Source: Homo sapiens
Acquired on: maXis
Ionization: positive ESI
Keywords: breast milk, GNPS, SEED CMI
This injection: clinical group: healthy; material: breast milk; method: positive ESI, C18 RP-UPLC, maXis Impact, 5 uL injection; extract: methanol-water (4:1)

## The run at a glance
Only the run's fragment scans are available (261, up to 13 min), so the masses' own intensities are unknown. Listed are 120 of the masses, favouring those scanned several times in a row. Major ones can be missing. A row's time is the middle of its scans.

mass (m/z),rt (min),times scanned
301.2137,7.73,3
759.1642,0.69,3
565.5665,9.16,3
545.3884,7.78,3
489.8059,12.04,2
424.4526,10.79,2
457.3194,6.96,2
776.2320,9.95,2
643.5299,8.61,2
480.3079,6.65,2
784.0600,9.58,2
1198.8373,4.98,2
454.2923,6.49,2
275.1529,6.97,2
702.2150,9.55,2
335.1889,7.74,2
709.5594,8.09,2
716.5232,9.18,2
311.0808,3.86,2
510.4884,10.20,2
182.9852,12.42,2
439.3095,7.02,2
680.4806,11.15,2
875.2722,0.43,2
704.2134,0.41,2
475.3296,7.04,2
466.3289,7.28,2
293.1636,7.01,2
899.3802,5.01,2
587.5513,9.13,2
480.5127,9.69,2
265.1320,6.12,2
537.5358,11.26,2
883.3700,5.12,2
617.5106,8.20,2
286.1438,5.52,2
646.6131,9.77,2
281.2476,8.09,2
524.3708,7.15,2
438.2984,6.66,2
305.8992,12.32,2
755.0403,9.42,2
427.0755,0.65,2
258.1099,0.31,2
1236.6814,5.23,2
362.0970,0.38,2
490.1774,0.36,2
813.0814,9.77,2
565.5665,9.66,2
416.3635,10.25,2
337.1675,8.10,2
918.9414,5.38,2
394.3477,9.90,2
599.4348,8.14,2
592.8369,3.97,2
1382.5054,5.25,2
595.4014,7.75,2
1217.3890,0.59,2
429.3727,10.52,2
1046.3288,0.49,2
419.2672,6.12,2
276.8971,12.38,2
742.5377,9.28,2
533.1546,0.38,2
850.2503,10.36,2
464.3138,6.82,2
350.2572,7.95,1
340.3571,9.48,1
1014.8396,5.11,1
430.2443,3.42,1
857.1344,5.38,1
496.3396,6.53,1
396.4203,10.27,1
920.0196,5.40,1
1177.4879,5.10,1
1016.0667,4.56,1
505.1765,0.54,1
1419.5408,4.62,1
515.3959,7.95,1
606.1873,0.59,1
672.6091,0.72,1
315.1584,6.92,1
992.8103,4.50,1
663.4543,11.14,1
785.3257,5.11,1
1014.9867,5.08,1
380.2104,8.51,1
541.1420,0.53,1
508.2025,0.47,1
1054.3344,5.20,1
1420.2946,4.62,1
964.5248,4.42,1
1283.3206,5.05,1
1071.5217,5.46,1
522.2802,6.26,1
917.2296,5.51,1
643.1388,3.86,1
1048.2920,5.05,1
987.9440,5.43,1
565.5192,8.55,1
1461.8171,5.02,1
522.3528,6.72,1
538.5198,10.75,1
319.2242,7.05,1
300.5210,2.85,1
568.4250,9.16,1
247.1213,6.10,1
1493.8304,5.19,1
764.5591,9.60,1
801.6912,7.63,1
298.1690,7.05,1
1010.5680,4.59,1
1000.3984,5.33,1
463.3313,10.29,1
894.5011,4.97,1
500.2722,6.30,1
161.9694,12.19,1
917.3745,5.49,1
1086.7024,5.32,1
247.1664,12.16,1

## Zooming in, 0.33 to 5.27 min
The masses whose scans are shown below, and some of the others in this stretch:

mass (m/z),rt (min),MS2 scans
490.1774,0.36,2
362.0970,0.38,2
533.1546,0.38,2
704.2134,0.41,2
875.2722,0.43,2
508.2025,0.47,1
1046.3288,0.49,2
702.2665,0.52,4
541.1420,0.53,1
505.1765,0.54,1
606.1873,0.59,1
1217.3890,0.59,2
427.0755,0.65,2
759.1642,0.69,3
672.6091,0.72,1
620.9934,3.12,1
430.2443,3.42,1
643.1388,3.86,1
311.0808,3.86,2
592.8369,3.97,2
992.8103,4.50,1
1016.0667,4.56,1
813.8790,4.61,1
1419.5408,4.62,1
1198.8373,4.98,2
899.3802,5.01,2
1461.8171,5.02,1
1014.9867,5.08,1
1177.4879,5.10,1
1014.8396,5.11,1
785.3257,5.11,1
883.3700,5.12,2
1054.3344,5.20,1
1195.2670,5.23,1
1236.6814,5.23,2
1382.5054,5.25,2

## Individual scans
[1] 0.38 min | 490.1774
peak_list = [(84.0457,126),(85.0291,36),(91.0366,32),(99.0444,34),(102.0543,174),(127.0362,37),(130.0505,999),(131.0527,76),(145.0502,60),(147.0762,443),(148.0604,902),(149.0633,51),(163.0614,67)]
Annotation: Probably not a sample metabolite as such: magnesium adduct ion, MgC17H30N4O11+. Estimated probability 0.56.

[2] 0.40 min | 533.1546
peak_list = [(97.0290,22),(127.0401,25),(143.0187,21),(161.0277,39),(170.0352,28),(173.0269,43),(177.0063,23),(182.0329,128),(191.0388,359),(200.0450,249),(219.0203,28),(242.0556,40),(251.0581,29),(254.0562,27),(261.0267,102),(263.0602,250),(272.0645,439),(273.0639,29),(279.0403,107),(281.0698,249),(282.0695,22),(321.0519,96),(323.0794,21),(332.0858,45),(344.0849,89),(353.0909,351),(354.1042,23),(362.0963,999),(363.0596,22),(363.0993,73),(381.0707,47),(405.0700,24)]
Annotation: Precursor loses C6H12O6 to 353.0909. Tentative formulas, best first: C20H29N4O11S+ 0.16. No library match.

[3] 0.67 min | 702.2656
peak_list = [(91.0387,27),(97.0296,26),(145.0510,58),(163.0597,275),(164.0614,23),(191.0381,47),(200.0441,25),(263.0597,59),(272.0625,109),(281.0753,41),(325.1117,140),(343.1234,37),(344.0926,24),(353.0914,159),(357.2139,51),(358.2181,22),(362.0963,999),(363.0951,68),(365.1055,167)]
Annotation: No formula scored well. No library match.

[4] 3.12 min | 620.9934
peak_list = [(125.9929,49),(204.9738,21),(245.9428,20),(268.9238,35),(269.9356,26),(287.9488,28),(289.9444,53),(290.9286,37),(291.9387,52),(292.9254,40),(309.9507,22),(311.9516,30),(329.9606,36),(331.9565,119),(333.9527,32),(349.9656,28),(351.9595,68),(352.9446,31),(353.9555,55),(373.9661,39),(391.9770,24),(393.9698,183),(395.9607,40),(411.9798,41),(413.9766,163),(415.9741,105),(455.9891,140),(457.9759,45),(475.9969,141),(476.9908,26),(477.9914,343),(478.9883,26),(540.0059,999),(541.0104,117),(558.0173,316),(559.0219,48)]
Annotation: Reads as inorganic or metal-containing ion. Estimated probability 0.80.

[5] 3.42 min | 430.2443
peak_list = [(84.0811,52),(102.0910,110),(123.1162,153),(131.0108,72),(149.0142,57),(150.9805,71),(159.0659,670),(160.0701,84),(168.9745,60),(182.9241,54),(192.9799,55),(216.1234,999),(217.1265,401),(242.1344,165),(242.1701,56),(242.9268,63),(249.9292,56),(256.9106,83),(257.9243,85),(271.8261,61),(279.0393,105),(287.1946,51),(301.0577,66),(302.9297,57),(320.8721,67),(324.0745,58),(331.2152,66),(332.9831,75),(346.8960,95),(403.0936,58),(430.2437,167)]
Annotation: Best ion formula, uncertain: C21H36NO8+. This scan alone may not settle the call. Estimated probability 0.79.

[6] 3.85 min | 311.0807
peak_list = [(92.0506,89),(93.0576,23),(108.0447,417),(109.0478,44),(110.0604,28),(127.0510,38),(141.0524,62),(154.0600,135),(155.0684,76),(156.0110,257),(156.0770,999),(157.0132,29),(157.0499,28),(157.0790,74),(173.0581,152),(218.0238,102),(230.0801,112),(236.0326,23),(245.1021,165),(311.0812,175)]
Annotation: [M+H]+ of C12H14N4O4S, probably Sulfadimethoxine, COc1cc(NS(=O)(=O)c2ccc(N)cc2)nc(OC)n1. Estimated probability 0.78. Class: Benzene and substituted derivatives.
Chance of each structure for C12H14N4O4S [M+H]+: 0.78 Sulfadimethoxine, COc1cc(NS(=O)(=O)c2ccc(N)cc2)nc(OC)n1 | 0.09 sulphamoprine, COc1cc(OC)nc(NS(=O)(=O)c2ccc(N)cc2)n1 | 0.05 Sulfadoxine, COc1ncnc(NS(=O)(=O)c2ccc(N)cc2)c1OC | 0.08 not listed

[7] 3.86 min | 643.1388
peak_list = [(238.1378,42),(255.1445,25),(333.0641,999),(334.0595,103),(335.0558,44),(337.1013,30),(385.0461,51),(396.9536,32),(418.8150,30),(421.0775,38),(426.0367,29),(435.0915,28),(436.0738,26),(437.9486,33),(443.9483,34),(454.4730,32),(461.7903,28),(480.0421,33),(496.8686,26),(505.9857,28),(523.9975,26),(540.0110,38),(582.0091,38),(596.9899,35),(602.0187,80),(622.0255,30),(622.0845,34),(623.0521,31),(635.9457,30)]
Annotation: Comes out with scan 6, and together they fit one molecule, C12H14N4O4S, as [M+H]+ there and [2M+Na]+ here. The ion is then C24H28N8NaO8S2+.

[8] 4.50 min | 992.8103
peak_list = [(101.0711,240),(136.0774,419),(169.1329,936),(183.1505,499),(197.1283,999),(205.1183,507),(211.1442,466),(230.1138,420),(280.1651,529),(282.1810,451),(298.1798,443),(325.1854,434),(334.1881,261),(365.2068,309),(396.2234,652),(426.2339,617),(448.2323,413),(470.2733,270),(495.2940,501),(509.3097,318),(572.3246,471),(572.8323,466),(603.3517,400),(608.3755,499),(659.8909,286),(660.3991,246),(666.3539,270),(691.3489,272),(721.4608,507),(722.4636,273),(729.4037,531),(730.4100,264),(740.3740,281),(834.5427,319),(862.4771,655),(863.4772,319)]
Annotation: By mass alone: 101.0711 C4H9N2O+. No formula scored well. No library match.

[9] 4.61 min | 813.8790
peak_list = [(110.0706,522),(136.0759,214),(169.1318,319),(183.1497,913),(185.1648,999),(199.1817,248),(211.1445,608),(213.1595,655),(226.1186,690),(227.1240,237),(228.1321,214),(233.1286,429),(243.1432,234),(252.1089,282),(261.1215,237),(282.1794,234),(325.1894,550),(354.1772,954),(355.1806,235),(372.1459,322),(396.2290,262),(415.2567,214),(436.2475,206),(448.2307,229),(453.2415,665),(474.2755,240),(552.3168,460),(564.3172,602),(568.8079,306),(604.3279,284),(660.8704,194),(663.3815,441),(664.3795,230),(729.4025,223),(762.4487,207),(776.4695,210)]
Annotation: By mass alone: 136.0759 C8H10NO+, 110.0706 C5H8N3+. No formula scored well. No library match.

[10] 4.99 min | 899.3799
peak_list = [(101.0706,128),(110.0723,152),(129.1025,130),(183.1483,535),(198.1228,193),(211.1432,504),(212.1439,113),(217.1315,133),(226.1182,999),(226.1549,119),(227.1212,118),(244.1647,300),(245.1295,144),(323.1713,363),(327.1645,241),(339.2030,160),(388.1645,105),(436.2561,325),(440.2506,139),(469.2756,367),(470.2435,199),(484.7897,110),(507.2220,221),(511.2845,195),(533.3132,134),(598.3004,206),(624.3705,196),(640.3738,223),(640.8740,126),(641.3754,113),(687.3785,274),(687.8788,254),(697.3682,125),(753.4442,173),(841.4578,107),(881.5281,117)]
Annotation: By mass alone: 129.1025 C6H13N2O+, 101.0706 C4H9N2O+. No formula scored well. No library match.

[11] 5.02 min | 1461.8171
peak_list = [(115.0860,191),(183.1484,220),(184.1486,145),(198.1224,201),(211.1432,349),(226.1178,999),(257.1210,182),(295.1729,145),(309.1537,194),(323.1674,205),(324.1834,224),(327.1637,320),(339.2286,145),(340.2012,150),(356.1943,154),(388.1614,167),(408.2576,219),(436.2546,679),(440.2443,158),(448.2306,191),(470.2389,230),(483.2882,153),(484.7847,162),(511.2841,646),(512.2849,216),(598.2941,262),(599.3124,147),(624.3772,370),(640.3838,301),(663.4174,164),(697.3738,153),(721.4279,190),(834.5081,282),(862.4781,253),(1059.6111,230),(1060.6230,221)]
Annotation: By mass alone: 115.0860 C5H11N2O+. No formula scored well. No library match.

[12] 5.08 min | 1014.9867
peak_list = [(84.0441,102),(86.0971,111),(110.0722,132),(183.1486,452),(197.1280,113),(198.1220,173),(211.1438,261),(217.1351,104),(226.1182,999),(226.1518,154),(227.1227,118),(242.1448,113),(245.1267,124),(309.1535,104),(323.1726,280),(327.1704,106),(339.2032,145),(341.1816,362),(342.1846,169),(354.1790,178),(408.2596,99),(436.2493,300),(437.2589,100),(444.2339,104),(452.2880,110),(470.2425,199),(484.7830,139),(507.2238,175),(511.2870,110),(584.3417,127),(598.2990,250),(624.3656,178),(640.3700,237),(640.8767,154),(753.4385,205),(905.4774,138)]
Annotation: By mass alone: 86.0971 C5H12N+, 84.0441 C4H6NO+. No formula scored well. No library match.

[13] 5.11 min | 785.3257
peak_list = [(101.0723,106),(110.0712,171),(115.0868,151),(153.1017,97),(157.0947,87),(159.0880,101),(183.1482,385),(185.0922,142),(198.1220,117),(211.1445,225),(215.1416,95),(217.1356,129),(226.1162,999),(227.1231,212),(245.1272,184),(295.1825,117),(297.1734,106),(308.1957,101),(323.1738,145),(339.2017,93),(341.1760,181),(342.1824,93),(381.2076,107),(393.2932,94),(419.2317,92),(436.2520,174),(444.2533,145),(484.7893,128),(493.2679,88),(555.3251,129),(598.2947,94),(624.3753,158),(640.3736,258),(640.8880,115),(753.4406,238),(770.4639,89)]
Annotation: By mass alone: 115.0868 C5H11N2O+, 110.0712 C5H8N3+. No formula scored well. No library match.

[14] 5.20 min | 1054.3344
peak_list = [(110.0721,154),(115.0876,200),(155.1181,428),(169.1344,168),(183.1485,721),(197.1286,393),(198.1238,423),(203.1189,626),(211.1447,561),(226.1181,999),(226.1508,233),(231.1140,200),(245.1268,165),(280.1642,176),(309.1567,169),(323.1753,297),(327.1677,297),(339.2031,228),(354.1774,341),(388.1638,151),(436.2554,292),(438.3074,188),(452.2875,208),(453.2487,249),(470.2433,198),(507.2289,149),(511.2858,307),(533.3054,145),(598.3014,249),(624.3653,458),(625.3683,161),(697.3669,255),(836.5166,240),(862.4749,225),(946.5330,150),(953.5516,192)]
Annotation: By mass alone: 169.1344 C9H17N2O+, 155.1181 C8H15N2O+. No formula scored well. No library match.

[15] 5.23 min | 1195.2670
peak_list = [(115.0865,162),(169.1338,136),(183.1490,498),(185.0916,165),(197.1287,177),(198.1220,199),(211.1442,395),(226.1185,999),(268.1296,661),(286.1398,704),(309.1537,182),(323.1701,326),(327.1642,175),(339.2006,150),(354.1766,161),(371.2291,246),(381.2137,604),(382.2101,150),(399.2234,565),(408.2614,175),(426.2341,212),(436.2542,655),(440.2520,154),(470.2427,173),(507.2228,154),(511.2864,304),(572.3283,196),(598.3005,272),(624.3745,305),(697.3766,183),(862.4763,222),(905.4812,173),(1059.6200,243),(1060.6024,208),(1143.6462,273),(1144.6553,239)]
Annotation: By mass alone: 169.1338 C9H17N2O+, 115.0865 C5H11N2O+. No formula scored well. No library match.

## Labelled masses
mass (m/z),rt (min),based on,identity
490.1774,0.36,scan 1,probably a magnesium adduct ion
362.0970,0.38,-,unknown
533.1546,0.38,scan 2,unknown
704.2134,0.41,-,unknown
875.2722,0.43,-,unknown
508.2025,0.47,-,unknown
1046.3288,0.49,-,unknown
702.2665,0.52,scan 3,unknown
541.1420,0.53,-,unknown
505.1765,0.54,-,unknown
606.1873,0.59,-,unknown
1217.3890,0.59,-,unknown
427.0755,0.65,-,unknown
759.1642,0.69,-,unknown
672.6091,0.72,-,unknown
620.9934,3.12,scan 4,probably an inorganic or metal-containing ion
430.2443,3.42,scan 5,tentatively C21H36NO8+
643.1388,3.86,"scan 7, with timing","probably [2M+Na]+ of the molecule that gives 311.0808 (likely Sulfadimethoxine), often an added standard"
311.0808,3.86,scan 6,"likely Sulfadimethoxine, C12H14N4O4S [M+H]+, often an added standard"
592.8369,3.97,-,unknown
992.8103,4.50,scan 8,unknown
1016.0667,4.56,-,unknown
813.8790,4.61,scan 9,unknown
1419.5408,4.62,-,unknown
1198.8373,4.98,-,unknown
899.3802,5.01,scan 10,unknown
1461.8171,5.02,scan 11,unknown
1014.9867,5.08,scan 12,unknown
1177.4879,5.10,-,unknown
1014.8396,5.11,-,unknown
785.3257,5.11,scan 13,unknown
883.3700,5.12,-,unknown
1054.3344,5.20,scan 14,unknown
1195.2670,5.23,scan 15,unknown
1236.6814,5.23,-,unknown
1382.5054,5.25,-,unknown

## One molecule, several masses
- At 3.86 min, 2 masses probably come from one molecule, likely Sulfadimethoxine (C12H14N4O4S), often an added standard: 311.0808 [M+H]+ and 643.1388 [2M+Na]+.